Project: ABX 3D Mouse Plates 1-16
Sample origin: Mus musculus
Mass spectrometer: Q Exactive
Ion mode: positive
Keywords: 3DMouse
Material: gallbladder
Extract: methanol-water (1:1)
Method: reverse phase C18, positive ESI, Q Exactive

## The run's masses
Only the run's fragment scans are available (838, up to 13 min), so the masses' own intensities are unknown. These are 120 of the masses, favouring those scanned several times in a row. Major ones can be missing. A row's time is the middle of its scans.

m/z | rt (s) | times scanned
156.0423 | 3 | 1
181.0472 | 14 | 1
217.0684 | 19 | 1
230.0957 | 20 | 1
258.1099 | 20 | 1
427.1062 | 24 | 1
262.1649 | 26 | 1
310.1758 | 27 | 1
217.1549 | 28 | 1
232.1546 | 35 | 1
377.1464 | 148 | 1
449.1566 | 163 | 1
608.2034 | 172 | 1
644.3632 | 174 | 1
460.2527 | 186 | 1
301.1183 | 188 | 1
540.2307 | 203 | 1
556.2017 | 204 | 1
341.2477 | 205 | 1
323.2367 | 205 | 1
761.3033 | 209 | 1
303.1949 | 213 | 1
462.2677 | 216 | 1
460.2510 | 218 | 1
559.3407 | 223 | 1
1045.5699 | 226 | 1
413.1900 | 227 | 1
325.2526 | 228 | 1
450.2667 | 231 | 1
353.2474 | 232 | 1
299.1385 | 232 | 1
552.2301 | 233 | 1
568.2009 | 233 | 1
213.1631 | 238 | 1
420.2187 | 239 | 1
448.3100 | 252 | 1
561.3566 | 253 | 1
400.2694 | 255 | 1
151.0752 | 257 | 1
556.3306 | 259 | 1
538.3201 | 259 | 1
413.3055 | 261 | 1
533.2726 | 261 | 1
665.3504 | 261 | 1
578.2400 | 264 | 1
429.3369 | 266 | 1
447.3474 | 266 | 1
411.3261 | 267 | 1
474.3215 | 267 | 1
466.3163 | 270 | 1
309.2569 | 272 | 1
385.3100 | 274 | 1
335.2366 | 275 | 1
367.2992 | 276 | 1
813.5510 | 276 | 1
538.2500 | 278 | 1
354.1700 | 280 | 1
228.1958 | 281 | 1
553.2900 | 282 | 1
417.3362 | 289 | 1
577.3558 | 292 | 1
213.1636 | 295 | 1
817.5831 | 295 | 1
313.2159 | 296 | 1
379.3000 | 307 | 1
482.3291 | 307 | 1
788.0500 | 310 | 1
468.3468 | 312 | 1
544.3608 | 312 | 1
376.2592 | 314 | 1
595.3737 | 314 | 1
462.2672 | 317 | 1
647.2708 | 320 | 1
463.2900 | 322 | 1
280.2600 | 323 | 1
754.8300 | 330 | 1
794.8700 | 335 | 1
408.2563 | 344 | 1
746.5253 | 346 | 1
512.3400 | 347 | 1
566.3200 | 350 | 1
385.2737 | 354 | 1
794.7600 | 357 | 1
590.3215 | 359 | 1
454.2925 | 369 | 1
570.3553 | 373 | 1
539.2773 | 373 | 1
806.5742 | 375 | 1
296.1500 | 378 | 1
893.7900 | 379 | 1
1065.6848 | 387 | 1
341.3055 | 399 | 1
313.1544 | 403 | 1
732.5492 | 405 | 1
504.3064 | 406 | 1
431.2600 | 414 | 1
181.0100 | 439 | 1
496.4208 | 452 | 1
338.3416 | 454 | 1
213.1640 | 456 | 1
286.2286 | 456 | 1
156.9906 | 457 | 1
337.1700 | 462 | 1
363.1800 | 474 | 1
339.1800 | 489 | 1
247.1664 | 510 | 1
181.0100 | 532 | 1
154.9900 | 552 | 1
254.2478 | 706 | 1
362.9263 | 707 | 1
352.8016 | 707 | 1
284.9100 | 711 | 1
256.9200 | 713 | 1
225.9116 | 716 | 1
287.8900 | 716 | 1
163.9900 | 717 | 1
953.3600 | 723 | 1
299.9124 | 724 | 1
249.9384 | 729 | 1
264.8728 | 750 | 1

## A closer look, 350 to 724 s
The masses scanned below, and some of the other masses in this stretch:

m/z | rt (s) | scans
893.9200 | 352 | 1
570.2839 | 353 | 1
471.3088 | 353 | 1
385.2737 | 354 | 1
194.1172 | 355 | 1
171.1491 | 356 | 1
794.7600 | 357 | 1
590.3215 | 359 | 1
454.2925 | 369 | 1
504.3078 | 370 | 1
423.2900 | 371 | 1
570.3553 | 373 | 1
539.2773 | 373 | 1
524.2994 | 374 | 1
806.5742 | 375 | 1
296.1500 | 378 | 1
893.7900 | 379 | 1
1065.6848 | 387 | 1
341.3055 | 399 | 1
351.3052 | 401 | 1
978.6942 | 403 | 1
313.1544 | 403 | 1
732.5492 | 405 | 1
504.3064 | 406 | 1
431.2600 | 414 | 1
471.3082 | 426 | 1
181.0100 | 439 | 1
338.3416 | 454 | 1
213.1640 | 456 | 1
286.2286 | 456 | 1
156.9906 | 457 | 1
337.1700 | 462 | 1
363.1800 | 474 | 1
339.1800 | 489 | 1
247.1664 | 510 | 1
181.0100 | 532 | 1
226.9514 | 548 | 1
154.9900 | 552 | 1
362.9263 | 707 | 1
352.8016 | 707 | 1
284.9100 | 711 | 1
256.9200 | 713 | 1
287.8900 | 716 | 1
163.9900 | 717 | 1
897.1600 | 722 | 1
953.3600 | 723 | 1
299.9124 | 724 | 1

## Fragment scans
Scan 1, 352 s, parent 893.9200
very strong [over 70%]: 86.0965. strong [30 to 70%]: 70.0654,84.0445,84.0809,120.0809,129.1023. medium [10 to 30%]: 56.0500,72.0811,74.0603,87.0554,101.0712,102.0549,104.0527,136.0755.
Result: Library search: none. Formula: undetermined. Low-mass fragments fit 136.0755 C8H10NO+, 129.1023 C6H13N2O+, 120.0809 C8H10N+, 102.0549 C4H8NO2+, 101.0712 C4H9N2O+, 87.0554 C3H7N2O+, 86.0965 C5H12N+, 84.0809 C5H10N+, 84.0445 C4H6NO+, 74.0603 C3H8NO+, 72.0811 C4H10N+, 70.0654 C4H8N+, 56.0500 C3H6N+. Often a marker: 120.0809 (phenylalanine immonium), 86.0965 (leucine or isoleucine immonium), 84.0809 (lysine or pipecolate immonium); isomers are possible.

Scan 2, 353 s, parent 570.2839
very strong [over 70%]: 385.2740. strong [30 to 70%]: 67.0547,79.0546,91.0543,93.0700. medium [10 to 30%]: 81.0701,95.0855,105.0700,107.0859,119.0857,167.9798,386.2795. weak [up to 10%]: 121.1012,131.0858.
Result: Composition C28H45NO9P+; not identified further.
Peak formulas, by exact mass:
- 385.2740: C25H37O3+
- 131.0858: C10H11+
- 121.1012: C9H13+
- 119.0857: C9H11+
- 107.0859: C8H11+
- 105.0700: C8H9+
- 95.0855: C7H11+
- 93.0700: C7H9+
- 91.0543: C7H7+
- 81.0701: C6H9+
- 79.0546: C6H7+
- 67.0547: C5H7+

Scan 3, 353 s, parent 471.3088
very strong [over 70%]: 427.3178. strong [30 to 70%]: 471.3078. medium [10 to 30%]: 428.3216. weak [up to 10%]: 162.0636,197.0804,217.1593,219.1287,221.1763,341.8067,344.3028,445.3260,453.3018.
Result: Tentative composition C27H44NaO5+. Another ion of the same compound would help confirm this.
Peak formulas, by exact mass:
- 471.3078: C27H44NaO5+ (precursor)
- 427.3178: C26H44NaO3+ loss of CO2
- 217.1593: C15H21O+
- 197.0804: C10H13O4+

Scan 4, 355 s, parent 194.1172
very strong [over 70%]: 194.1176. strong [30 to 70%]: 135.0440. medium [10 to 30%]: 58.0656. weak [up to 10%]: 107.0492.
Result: Tentatively (4-carboxyphenyl)methyl-trimethylazanium, C[N+](C)(C)Cc1ccc(C(=O)O)cc1 (C11H16NO2, [M]+).
Peak formulas, by exact mass:
- 194.1176: C11H16NO2+ (precursor)
- 135.0440: C8H7O2+ loss of C3H9N
- 107.0492: C7H7O+ loss of C4H9NO
- 58.0656: C3H8N+
Chance of each structure for C11H16NO2 [M]+:
- (4-carboxyphenyl)methyl-trimethylazanium, C[N+](C)(C)Cc1ccc(C(=O)O)cc1 0.58
- (3-carboxyphenyl)methyl-trimethylazanium, C[N+](C)(C)Cc1cccc(C(=O)O)c1 0.06
- none of these 0.36

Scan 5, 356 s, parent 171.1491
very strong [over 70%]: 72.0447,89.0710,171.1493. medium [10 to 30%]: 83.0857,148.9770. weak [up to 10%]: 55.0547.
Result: C9H19N2O+; most likely C9H18N2O as [M+H]+. No structure assigned.
Peak formulas, by exact mass:
- 171.1493: C9H19N2O+ (precursor)
- 89.0710: C3H9N2O+ loss of C6H10
- 83.0857: C6H11+ loss of C3H8N2O
- 72.0447: C3H6NO+ loss of C6H13N
- 55.0547: C4H7+
Chance of each structure for C9H18N2O [M+H]+:
- 3-Cyclohexyl-1,1-dimethylurea, CN(C)C(=O)NC1CCCCC1 0.28
- none of these 0.72

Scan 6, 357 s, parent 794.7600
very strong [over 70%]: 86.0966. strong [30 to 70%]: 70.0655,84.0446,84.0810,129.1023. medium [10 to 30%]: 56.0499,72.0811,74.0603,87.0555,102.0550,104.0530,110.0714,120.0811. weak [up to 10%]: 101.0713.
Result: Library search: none. Formula: undetermined. Low-mass fragments fit 129.1023 C6H13N2O+, 120.0811 C8H10N+, 110.0714 C5H8N3+, 102.0550 C4H8NO2+, 101.0713 C4H9N2O+, 87.0555 C3H7N2O+, 86.0966 C5H12N+, 84.0810 C5H10N+, 84.0446 C4H6NO+, 74.0603 C3H8NO+, 72.0811 C4H10N+, 70.0655 C4H8N+, 56.0499 C3H6N+. Often a marker: 120.0811 (phenylalanine immonium), 86.0966 (leucine or isoleucine immonium), 84.0810 (lysine or pipecolate immonium); isomers are possible.

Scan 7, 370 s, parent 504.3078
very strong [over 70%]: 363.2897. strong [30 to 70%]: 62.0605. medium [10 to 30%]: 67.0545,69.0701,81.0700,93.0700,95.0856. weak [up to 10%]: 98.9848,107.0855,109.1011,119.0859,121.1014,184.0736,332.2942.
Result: Composition C25H47NO7P+; not identified further. Likely class: Glycerophospholipids.
Peak formulas, by exact mass:
- 363.2897: C23H39O3+
- 332.2942: C22H38NO+
- 184.0736: C5H15NO4P+
- 121.1014: C9H13+
- 119.0859: C9H11+
- 109.1011: C8H13+
- 107.0855: C8H11+
- 98.9848: H4O4P+
- 95.0856: C7H11+
- 93.0700: C7H9+
- 81.0700: C6H9+
- 69.0701: C5H9+
- 67.0545: C5H7+
- 62.0605: C2H8NO+

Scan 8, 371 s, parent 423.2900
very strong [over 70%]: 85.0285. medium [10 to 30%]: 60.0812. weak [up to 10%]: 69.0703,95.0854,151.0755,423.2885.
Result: Composition C28H39O3+; not identified further. A better scan would help confirm this.
Peak formulas, by exact mass:
- 423.2885: C28H39O3+ (precursor)
- 151.0755: C9H11O2+
- 95.0854: C7H11+
- 85.0285: C4H5O2+
- 69.0703: C5H9+

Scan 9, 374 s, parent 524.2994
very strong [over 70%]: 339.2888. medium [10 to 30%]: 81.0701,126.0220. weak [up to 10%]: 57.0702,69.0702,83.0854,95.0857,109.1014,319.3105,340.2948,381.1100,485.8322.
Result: Composition C24H47NO9P+; not identified further.
Peak formulas, by exact mass:
- 339.2888: C21H39O3+
- 109.1014: C8H13+
- 95.0857: C7H11+
- 83.0854: C6H11+
- 81.0701: C6H9+
- 69.0702: C5H9+
- 57.0702: C4H9+

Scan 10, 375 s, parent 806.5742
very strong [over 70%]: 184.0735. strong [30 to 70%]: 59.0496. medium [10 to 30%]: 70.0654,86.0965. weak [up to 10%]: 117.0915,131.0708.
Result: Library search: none. Formula: undetermined. Low-mass fragments fit 86.0965 C5H12N+, 70.0654 C4H8N+, 59.0496 C3H7O+.

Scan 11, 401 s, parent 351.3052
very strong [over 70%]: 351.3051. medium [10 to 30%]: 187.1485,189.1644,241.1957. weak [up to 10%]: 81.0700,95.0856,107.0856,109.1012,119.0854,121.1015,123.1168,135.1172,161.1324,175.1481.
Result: Tentative composition C26H39+.
Peak formulas, by exact mass:
- 351.3051: C26H39+ (precursor)
- 241.1957: C18H25+
- 189.1644: C14H21+
- 187.1485: C14H19+
- 175.1481: C13H19+
- 161.1324: C12H17+
- 135.1172: C10H15+
- 123.1168: C9H15+
- 121.1015: C9H13+
- 119.0854: C9H11+
- 109.1012: C8H13+
- 107.0856: C8H11+
- 95.0856: C7H11+
- 81.0700: C6H9+

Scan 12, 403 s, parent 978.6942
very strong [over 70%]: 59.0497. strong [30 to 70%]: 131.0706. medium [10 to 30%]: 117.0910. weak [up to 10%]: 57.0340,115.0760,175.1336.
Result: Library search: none. Formula: undetermined. Low-mass fragments fit 131.0706 C6H11O3+, 117.0910 C6H13O2+, 59.0497 C3H7O+, 57.0340 C3H5O+.

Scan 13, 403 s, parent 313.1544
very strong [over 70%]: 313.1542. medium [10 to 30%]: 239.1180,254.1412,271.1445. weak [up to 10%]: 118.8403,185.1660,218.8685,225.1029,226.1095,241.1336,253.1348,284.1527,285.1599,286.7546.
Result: Composition C18H21N2O3+; not identified further.
Peak formulas, by exact mass:
- 313.1542: C18H21N2O3+ (precursor)
- 285.1599: C17H21N2O2+ loss of CO
- 284.1527: C17H20N2O2+•
- 271.1445: C16H19N2O2+ loss of C2H2O
- 254.1412: C16H18N2O+•
- 241.1336: C15H17N2O+ loss of C3H4O2
- 239.1180: C15H15N2O+ loss of C3H6O2
- 226.1095: C14H14N2O+•
- 225.1029: C14H13N2O+ loss of C4H8O2

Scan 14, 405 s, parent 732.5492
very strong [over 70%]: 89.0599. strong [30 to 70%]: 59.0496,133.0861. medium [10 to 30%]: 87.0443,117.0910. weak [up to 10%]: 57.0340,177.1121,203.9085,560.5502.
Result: C36H78NO13+; most likely C36H74O13 as [M+NH4]+. No structure assigned.
Peak formulas, by exact mass:
- 177.1121: C8H17O4+
- 133.0861: C6H13O3+
- 117.0910: C6H13O2+
- 89.0599: C4H9O2+
- 87.0443: C4H7O2+
- 59.0496: C3H7O+
- 57.0340: C3H5O+
Chance of each structure for C36H74O13 [M+NH4]+:
- CCCCCCCCCCCCOCCOCCOCCOCCOCCOCCOCCOCCOCCOCCOCCOCCO 0.55
- none of these 0.45

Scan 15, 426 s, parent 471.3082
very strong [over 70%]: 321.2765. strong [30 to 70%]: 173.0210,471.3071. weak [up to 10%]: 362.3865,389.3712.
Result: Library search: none. Tentative formulas, best first: C27H44NaO5+ 0.08.

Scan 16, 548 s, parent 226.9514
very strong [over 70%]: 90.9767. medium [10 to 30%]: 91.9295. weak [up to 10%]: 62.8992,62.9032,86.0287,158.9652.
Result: Likely salt cluster ion.

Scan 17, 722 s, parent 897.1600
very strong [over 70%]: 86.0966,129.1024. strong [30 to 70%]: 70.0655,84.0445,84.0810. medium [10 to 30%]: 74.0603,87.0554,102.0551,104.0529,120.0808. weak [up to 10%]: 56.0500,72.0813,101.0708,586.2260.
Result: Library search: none. Formula: undetermined. Low-mass fragments fit 129.1024 C6H13N2O+, 120.0808 C8H10N+, 102.0551 C4H8NO2+, 101.0708 C4H9N2O+, 87.0554 C3H7N2O+, 86.0966 C5H12N+, 84.0810 C5H10N+, 84.0445 C4H6NO+, 74.0603 C3H8NO+, 72.0813 C4H10N+, 70.0655 C4H8N+, 56.0500 C3H6N+. Often a marker: 120.0808 (phenylalanine immonium), 86.0966 (leucine or isoleucine immonium), 84.0810 (lysine or pipecolate immonium); isomers are possible.

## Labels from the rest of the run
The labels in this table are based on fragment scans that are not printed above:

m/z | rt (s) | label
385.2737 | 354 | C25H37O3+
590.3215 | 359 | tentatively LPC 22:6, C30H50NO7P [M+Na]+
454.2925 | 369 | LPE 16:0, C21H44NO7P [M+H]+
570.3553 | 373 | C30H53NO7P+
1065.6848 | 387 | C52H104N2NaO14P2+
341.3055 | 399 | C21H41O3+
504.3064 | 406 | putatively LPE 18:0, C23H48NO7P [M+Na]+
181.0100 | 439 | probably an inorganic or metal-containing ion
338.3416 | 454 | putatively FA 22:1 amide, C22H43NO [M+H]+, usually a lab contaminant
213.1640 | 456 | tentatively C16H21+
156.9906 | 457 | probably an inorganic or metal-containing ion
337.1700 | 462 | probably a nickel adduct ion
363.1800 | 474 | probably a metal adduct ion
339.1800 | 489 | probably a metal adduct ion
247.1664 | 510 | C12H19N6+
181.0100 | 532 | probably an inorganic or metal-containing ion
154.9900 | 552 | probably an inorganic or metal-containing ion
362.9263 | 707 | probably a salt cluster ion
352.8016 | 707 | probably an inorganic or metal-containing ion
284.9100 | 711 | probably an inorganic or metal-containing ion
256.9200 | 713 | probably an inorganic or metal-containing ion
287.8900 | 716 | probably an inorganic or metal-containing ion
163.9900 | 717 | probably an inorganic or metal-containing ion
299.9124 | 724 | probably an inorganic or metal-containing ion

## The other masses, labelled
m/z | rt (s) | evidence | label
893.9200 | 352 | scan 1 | unknown
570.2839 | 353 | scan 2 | C28H45NO9P+
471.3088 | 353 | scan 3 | tentatively C27H44NaO5+
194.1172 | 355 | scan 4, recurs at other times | tentatively (4-carboxyphenyl)methyl-trimethylazanium, C11H16NO2 [M]+, usually a lab contaminant (perhaps background, or a peak's tail)
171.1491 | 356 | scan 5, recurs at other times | probably C9H18N2O [M+H]+ (perhaps background, or a peak's tail)
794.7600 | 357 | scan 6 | unknown
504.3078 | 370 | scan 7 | C25H47NO7P+
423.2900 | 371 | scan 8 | probably C28H39O3+
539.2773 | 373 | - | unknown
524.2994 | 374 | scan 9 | C24H47NO9P+
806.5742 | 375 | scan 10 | unknown
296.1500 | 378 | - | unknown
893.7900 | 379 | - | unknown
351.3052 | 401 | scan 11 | tentatively C26H39+
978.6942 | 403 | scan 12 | unknown
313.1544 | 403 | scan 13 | C18H21N2O3+
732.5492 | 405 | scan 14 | probably C36H74O13 [M+NH4]+, in a PEG-type series, so probably a contaminant
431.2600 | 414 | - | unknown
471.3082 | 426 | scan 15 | unknown
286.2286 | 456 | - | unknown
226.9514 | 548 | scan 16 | probably a salt cluster ion
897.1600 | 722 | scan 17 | unknown
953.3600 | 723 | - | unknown